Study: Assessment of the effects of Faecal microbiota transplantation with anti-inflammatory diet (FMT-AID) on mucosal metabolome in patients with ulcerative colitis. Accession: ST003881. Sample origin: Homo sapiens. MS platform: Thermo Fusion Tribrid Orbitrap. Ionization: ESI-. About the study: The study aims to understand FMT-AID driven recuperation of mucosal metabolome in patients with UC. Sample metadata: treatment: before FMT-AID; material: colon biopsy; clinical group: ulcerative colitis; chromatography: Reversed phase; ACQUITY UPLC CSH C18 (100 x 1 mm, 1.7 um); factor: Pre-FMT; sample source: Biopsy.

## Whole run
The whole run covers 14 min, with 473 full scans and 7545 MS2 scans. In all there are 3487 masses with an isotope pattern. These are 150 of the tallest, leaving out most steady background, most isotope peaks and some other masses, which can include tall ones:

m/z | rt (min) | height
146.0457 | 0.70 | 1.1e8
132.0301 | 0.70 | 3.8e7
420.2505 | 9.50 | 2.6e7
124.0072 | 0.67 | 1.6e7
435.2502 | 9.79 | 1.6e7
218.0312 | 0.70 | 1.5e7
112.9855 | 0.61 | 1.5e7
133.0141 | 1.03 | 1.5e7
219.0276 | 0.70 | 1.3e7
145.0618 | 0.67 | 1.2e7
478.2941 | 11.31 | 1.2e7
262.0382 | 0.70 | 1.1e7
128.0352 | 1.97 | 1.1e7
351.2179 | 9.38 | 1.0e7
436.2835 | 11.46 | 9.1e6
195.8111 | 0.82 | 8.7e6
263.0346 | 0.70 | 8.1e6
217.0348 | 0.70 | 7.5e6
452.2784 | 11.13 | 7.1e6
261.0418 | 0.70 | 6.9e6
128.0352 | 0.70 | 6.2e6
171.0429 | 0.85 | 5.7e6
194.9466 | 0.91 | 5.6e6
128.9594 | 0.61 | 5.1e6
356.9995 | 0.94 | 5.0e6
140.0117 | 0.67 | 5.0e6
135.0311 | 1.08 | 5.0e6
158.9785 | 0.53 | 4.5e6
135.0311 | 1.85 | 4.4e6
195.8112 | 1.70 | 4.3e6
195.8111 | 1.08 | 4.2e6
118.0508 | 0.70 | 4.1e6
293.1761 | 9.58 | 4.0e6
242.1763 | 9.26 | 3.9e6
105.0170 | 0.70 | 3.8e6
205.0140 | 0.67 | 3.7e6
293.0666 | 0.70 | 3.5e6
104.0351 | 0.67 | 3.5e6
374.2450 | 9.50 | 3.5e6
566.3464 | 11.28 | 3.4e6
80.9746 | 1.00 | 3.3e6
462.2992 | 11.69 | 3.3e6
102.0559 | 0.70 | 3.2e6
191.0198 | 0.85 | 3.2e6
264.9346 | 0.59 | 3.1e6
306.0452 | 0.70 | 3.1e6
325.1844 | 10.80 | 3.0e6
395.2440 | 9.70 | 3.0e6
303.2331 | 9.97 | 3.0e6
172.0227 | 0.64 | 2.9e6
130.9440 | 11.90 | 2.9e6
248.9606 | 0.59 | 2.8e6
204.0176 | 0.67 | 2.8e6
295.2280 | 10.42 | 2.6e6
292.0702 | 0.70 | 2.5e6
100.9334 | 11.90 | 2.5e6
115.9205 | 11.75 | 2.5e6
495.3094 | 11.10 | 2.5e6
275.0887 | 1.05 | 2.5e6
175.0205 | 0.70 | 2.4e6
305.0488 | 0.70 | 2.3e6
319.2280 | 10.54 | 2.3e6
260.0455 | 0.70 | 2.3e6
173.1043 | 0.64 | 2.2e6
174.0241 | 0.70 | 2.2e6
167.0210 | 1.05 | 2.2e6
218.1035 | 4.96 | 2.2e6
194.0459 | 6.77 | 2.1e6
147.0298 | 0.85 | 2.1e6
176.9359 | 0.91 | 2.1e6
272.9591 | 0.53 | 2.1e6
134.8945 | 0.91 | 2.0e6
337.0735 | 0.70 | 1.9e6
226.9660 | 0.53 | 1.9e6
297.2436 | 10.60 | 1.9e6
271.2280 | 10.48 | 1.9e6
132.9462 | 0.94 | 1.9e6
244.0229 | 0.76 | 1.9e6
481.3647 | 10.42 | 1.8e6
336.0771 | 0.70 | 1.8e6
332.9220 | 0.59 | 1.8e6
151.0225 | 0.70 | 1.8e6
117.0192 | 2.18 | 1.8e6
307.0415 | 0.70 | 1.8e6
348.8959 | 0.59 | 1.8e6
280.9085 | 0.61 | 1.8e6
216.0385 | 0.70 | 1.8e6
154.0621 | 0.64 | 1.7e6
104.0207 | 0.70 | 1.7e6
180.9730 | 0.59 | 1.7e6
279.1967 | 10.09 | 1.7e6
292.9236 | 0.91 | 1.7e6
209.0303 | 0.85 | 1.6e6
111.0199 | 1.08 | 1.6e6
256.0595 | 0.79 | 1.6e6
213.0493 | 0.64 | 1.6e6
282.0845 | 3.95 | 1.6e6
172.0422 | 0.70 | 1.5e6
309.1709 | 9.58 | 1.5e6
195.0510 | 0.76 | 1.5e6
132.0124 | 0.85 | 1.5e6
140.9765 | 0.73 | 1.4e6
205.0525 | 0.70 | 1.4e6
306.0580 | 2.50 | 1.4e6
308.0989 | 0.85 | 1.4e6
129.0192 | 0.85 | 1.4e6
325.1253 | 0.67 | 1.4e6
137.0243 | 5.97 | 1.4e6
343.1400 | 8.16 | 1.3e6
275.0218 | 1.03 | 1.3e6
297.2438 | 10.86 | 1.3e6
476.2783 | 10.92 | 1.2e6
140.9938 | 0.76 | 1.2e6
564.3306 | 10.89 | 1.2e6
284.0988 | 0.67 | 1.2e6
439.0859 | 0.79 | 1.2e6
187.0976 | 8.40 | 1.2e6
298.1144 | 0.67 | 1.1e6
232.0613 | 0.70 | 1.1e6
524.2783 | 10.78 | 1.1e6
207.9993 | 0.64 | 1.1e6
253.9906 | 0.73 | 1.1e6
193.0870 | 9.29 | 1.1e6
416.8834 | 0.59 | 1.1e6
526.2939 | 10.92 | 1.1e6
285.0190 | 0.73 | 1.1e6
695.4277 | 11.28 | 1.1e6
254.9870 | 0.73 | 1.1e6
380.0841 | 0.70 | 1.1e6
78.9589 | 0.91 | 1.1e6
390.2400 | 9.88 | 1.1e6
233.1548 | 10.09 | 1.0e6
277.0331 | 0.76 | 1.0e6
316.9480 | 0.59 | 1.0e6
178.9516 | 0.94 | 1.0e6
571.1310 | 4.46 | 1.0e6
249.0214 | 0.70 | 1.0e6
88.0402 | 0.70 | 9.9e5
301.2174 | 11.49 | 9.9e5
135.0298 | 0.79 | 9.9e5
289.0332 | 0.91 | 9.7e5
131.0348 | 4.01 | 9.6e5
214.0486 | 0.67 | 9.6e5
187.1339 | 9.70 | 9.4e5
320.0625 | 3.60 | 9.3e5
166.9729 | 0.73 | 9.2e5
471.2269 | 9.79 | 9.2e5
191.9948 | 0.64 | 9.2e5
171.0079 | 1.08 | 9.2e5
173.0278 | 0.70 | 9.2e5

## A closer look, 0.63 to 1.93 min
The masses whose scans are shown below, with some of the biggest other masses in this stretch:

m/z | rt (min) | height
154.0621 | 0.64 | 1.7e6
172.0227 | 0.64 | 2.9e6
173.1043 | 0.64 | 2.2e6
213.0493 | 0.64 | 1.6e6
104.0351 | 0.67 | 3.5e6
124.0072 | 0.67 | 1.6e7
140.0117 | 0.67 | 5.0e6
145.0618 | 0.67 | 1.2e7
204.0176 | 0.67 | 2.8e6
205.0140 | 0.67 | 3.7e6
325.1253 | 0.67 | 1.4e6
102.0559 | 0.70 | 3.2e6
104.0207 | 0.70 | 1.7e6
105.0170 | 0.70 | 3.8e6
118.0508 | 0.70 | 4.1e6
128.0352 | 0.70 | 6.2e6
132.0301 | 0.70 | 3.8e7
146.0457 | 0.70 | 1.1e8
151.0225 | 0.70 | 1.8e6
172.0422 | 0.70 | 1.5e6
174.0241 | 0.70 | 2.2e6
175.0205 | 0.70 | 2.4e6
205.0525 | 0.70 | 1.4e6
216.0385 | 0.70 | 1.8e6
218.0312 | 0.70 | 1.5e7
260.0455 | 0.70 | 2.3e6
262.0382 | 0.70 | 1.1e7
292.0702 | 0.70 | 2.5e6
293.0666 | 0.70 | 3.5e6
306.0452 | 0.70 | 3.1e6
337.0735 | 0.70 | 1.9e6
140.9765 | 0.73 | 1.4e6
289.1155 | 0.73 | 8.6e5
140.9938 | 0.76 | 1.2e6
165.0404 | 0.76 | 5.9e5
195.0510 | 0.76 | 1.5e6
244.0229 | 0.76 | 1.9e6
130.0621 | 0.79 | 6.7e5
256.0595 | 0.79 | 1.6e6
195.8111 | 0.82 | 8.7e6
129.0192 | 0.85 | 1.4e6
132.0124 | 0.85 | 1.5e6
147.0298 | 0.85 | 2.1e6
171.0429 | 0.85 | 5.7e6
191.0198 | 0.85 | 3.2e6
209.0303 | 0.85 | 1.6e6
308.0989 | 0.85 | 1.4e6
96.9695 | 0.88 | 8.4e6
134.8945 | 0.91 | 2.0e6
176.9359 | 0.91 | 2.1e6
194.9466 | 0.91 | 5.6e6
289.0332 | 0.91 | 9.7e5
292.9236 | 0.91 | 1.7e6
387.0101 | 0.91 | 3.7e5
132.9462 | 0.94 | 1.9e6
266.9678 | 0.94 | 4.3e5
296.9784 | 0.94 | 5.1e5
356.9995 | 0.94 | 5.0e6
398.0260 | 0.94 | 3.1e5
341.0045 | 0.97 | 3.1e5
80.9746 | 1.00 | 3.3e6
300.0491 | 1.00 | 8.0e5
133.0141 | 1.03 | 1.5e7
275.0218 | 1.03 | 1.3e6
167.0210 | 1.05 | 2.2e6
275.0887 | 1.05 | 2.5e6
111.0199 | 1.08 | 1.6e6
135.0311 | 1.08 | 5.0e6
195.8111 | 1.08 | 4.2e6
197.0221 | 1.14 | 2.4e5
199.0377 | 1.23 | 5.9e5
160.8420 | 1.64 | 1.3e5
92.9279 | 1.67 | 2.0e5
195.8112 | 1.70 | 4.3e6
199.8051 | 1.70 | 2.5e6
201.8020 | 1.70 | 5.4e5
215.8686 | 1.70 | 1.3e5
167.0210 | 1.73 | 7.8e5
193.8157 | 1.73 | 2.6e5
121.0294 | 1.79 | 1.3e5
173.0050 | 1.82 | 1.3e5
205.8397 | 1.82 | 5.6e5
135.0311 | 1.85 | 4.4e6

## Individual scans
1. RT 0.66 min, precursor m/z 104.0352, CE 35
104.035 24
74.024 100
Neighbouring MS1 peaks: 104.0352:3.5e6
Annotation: [M-H]- of C3H7NO3: SERINE, NC(CO)C(=O)O. Class: Carboxylic acids and derivatives.
Peak assignments: 74.024: C2H4NO2- glycinate | 104.035: C3H6NO3- precursor
Candidates for C3H7NO3 [M-H]-, with the chance of each: SERINE, NC(CO)C(=O)O (91%) | other (9%)

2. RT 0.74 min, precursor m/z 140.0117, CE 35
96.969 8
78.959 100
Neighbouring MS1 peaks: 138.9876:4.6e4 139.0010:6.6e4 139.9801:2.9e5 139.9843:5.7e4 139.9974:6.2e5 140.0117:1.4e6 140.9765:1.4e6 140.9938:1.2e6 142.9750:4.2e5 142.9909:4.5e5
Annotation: Elutes with scan 1, and together they fit one molecule, C3H7NO3, as [M-H]- there and [M+Cl]- here. From this scan alone: Ion formula C2H7NO4P-; adduct and structure open. Class: Organic phosphoric acids and derivatives. May be an in-source fragment.
Peak assignments: 78.959: O3P- (loss of C2H7NO) | 96.969: H2O4P- (loss of C2H5N)

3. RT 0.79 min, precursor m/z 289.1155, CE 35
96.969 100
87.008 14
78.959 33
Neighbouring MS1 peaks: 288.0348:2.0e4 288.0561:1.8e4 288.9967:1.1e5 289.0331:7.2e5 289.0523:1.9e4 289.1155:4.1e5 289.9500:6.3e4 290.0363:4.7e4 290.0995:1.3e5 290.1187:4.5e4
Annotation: Tentative composition C10H17N4O6-. Some main peaks are unassigned, so the spectrum may be mixed. The spectrum may be mixed.

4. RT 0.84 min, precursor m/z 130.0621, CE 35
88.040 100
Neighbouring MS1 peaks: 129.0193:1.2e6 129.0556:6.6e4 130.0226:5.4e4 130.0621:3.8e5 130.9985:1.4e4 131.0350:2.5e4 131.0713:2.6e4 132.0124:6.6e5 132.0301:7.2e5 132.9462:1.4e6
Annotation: Ion C4H8N3O2-, likely [M-H]- of C4H9N3O2; structure open.
Peak assignments: 88.040: C3H6NO2- (loss of CH2N2)
Candidates for C4H9N3O2 [M-H]-, with the chance of each: Creatine, CN(CC(=O)O)C(=N)N (38%) | other (62%)

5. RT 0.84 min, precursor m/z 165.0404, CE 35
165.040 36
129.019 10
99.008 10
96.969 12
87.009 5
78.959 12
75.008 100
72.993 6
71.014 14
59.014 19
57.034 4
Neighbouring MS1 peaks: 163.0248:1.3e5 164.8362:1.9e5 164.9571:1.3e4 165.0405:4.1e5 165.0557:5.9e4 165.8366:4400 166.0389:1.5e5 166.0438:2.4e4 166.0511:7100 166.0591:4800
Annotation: Ion formula C5H9O6-; adduct and structure open. Class: Organooxygen compounds.
Peak assignments: 57.034: C3H5O- | 59.014: C2H3O2- | 71.014: C3H3O2- (loss of C2H6O4) | 72.993: C2HO3- (loss of C3H8O3) | 75.008: C2H3O3- (loss of C3H6O3) | 87.009: C3H3O3- (loss of C2H6O3) | 99.008: C4H3O3- | 129.019: C5H5O4- (loss of 2 H2O) | 165.040: C5H9O6- precursor

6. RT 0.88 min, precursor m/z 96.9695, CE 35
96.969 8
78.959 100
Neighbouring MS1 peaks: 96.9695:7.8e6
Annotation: Tentative composition H2O4P-. Another ion of the same compound would help confirm this.
Peak assignments: 78.959: O3P- (loss of H2O) | 96.969: H2O4P- precursor

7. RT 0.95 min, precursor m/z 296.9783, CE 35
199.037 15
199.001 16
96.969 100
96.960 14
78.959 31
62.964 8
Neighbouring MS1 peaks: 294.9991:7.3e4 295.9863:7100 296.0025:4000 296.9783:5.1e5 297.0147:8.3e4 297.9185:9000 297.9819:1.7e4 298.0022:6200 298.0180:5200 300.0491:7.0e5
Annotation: Ion formula C4H11O11P2-; adduct and structure open.
Peak assignments: 78.959: O3P- | 96.969: H2O4P- | 199.001: C4H8O7P- (loss of H3PO4)

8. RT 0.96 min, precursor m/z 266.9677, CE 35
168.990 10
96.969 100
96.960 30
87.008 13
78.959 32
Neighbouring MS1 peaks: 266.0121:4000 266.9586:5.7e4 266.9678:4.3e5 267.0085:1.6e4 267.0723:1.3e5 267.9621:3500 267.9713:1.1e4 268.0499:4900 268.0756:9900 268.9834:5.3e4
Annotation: Ion C3H9O10P2-, likely [M-H]- of C3H10O10P2; structure open.
Peak assignments: 78.959: O3P- | 87.008: C3H3O3- | 96.969: H2O4P- | 168.990: C3H6O6P- (loss of H3PO4)
Candidates for C3H10O10P2 [M-H]-, with the chance of each: (1,2-dihydroxy-3-phosphonooxypropyl) dihydrogen phosphate, O=P(O)(O)OCC(O)C(O)OP(=O)(O)O (24%) | O=P(O)(O)OCC(O)(O)COP(=O)(O)O (in silico) (7%) | other (69%)

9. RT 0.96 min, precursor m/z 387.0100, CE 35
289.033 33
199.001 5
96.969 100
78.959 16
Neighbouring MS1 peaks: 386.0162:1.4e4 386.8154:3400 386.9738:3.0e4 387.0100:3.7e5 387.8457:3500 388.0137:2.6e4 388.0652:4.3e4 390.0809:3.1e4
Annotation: Ion formula C7H17O14P2-; adduct and structure open. Another ion of the same compound would help confirm this.
Peak assignments: 78.959: O3P- | 96.969: H2O4P- | 199.001: C4H8O7P- | 289.033: C7H14O10P- (loss of H3PO4)

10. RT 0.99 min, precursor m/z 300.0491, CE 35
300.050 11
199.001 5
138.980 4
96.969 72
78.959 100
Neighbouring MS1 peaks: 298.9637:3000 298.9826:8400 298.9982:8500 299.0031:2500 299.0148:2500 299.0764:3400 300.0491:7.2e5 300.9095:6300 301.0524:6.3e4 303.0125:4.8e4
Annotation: Ion formula C8H15NO9P-; adduct and structure open. Class: Organooxygen compounds.
Peak assignments: 78.959: O3P- | 96.969: H2O4P- | 138.980: C2H4O5P- | 199.001: C4H8O7P- | 300.050: C8H15NO9P- precursor

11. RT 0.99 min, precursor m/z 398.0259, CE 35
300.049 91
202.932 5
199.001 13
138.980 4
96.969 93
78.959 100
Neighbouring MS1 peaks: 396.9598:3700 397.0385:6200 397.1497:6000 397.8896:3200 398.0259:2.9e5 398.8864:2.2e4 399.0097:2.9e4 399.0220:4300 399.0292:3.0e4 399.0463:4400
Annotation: Ion formula C8H18NO13P2-; adduct and structure open.
Peak assignments: 78.959: O3P- | 96.969: H2O4P- | 138.980: C2H4O5P- | 199.001: C4H8O7P- | 300.049: C8H15NO9P- (loss of H3PO4)

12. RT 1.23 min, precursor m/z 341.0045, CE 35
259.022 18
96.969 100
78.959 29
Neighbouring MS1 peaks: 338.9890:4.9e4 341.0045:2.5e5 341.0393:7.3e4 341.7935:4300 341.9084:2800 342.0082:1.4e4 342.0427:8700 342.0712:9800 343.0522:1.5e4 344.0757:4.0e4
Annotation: Ion formula C6H15O12P2-; adduct and structure open.
Peak assignments: 78.959: O3P- | 96.969: H2O4P- | 259.022: C6H12O9P- (loss of H3O3P)

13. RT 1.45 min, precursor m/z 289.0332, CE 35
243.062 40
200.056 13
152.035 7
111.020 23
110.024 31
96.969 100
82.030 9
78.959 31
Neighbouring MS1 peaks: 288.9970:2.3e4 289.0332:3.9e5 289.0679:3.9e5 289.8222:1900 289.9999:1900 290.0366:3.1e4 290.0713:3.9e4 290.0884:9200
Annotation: Ion C7H14O10P-, likely [M-H]- of C7H15O10P; structure open. Class: Organooxygen compounds.
Peak assignments: 78.959: O3P- | 96.969: H2O4P-

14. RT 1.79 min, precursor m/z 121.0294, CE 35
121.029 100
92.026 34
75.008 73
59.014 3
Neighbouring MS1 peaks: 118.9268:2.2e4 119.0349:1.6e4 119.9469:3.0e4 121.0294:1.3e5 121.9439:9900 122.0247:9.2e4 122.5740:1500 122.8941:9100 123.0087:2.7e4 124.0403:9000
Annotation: Tentative composition C7H5O2-.

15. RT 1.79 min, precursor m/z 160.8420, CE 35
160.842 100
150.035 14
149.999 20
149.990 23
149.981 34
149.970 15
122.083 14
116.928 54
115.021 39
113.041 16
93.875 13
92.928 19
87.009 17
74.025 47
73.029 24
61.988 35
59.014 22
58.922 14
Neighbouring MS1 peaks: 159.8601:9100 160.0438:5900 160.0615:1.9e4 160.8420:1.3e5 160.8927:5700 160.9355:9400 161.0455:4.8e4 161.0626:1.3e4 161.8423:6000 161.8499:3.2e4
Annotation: Not annotated.

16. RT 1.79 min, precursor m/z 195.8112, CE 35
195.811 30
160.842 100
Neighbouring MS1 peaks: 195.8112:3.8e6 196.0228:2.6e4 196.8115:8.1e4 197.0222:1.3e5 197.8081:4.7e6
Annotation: Reads as inorganic or metal-containing ion. A better scan would help confirm this.

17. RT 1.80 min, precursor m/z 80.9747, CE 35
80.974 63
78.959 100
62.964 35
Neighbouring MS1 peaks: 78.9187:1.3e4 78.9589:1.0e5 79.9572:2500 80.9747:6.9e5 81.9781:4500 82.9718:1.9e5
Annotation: Ion formula H2O3P-; adduct and structure open. May be an in-source fragment.

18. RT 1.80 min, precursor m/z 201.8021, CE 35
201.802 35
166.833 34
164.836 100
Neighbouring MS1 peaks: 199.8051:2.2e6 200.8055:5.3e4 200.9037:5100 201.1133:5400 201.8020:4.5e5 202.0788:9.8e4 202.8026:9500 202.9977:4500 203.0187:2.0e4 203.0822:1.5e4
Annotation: Reads as inorganic or metal-containing ion.

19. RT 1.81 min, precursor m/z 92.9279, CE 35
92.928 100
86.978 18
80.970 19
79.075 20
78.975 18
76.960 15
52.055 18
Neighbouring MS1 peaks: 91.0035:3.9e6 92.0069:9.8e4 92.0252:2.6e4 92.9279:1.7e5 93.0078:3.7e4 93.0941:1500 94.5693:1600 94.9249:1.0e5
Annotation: Reads as inorganic or metal-containing ion.

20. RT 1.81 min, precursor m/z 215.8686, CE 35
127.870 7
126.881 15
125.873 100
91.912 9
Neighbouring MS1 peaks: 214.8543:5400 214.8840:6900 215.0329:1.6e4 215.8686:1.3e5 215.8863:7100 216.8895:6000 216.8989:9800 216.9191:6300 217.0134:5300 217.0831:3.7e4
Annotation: Reads as inorganic or metal-containing ion.

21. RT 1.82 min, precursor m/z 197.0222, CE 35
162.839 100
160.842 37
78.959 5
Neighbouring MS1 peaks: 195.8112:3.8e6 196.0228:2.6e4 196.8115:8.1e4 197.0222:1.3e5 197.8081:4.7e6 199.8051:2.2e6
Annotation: Reads as inorganic or metal-containing ion. The spectrum may be mixed.

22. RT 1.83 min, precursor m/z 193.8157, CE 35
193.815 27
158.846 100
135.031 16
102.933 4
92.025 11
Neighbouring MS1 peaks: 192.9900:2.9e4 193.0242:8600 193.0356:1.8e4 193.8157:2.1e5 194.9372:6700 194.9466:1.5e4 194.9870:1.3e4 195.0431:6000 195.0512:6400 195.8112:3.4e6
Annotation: Reads as inorganic or metal-containing ion. A better scan would help confirm this.

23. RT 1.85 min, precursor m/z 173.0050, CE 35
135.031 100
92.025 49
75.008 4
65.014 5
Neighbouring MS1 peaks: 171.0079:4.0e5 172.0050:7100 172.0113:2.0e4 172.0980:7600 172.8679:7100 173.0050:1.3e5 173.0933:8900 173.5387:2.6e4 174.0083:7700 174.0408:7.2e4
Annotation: Ion C5H4ClN4O-, likely [M-H]- of C5H5ClN4O; structure open. The selected precursor is its M+2 isotope peak.

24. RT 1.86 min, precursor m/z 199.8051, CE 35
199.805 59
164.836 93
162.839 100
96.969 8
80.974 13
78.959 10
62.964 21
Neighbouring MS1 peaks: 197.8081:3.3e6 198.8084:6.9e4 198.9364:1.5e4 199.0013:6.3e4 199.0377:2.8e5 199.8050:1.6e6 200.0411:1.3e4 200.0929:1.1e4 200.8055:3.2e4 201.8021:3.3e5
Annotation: Reads as inorganic or metal-containing ion.

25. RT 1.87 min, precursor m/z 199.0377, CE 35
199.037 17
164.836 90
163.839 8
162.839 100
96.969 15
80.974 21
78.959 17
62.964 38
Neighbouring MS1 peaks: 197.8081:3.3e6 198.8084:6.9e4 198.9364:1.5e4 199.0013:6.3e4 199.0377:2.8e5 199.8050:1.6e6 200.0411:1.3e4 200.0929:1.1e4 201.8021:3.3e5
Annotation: Ion C5H12O6P-, likely [M-H]- of C5H13O6P; structure open. Some main peaks are unassigned, so the spectrum may be mixed.

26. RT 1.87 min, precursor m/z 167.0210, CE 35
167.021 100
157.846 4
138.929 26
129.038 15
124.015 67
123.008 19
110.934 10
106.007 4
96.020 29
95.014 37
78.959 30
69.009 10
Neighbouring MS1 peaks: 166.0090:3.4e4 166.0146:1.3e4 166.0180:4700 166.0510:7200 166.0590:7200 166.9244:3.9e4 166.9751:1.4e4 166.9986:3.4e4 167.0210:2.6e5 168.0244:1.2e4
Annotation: [M-H]- of C5H4N4O3; best candidate, uncertain: Uric acid, O=c1[nH]c(=O)c2[nH]c(O)nc2[nH]1.

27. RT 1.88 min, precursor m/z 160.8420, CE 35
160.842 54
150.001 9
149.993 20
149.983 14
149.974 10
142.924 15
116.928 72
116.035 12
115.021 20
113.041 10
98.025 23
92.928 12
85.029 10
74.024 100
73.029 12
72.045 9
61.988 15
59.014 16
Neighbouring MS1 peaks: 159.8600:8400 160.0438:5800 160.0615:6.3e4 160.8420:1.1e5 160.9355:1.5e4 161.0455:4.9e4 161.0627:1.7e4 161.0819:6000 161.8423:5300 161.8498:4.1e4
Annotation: No annotation.

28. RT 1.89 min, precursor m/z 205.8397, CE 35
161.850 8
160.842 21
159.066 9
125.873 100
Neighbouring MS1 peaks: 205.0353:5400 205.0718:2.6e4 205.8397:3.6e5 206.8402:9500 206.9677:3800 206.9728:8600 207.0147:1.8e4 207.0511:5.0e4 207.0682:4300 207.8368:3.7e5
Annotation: Reads as inorganic or metal-containing ion.

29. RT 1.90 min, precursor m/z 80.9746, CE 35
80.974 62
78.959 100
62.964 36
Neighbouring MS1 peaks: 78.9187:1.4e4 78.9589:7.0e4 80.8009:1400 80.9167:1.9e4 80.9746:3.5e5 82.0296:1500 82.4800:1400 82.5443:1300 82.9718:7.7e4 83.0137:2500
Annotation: Ion formula H2O3P-; adduct and structure open. May be an in-source fragment.

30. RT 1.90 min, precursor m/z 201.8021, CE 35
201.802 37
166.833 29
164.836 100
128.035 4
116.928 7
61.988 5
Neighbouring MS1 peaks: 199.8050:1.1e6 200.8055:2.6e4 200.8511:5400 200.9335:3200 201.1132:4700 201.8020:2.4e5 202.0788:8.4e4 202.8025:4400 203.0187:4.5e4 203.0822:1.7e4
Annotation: Reads as inorganic or metal-containing ion.

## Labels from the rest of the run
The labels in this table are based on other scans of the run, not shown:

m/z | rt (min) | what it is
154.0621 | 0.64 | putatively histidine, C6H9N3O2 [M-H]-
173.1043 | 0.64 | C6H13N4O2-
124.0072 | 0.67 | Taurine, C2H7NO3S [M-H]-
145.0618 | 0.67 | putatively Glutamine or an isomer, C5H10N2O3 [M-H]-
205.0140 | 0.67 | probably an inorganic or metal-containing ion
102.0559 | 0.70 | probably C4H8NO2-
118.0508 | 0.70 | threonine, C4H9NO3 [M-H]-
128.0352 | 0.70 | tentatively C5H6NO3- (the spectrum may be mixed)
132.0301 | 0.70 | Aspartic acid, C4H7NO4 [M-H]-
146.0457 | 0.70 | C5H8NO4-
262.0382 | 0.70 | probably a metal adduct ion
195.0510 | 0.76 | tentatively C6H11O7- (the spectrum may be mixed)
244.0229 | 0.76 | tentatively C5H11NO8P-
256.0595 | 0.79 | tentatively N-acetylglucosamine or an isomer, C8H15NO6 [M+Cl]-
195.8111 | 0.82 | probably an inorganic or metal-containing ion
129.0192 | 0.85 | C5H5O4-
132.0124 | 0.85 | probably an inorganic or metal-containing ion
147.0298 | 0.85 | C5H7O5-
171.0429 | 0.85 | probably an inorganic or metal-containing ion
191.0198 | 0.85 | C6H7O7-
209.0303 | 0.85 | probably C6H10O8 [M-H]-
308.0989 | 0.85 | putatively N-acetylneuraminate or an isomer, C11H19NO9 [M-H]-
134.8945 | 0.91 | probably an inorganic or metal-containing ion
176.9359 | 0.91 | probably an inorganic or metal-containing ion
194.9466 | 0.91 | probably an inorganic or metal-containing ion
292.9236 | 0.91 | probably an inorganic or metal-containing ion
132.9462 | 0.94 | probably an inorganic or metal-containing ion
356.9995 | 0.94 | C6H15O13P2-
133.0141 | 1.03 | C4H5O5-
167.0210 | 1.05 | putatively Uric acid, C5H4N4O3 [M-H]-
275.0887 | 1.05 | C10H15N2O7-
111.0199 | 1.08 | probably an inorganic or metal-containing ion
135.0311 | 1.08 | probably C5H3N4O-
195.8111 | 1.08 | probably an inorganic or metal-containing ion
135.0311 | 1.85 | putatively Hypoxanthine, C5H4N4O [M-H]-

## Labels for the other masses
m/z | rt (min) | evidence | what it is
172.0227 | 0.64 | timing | probably [M-H+HCOONa]- of the molecule that gives 104.0351 (SERINE)
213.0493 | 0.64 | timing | probably [M-H+HCOONa]- of the molecule that gives 145.0618 (putatively Glutamine or an isomer)
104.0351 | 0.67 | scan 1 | SERINE, C3H7NO3 [M-H]-
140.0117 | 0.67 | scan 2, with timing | C2H7NO4P-, though it may just be [M+Cl]- of the molecule that gives 104.0351 (SERINE)
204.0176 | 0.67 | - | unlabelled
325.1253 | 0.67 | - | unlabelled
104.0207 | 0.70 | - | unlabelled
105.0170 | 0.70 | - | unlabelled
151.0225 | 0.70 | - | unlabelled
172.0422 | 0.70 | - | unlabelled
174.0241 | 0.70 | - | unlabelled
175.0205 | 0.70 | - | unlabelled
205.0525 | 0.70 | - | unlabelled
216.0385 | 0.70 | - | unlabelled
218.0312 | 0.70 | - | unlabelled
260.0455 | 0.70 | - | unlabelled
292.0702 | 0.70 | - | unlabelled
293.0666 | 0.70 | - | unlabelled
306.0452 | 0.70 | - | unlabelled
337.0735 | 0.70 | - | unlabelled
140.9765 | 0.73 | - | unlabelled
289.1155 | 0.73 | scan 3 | tentatively C10H17N4O6- (the spectrum may be mixed)
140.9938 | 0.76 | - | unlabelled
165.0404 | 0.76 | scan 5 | C5H9O6-
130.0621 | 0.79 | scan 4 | probably C4H9N3O2 [M-H]-
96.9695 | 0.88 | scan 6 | tentatively H2O4P-
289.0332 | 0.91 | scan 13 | probably C7H15O10P [M-H]-
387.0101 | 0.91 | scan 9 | probably C7H17O14P2-
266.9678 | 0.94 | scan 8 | probably C3H10O10P2 [M-H]-
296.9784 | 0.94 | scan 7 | C4H11O11P2-
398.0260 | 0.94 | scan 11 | C8H18NO13P2-
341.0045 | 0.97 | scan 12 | C6H15O12P2-
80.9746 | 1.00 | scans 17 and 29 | probably H2O3P-
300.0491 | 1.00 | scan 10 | C8H15NO9P-
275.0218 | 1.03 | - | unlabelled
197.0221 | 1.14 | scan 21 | probably an inorganic or metal-containing ion
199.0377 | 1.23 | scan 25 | probably C5H13O6P [M-H]- (the spectrum may be mixed)
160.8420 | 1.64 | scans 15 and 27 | unlabelled
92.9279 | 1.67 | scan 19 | probably an inorganic or metal-containing ion
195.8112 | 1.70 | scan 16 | probably an inorganic or metal-containing ion
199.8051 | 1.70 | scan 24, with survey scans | probably an isotope peak of 197.8081
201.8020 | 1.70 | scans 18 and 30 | probably an inorganic or metal-containing ion
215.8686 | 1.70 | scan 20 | probably an inorganic or metal-containing ion
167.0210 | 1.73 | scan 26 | tentatively Uric acid, C5H4N4O3 [M-H]-
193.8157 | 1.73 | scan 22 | probably an inorganic or metal-containing ion
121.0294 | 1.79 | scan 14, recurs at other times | tentatively C7H5O2- (perhaps background, or a peak's tail)
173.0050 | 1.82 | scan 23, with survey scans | probably an isotope peak of 171.0079
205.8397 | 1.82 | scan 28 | probably an inorganic or metal-containing ion

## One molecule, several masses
- At 0.67 min, 2 masses probably come from one molecule, SERINE (C3H7NO3): 104.0351 [M-H]- and 172.0227 [M-H+HCOONa]-.
- At 0.67 min, 2 masses probably come from one molecule, putatively Glutamine or an isomer (C5H10N2O3): 145.0618 [M-H]- and 213.0493 [M-H+HCOONa]-.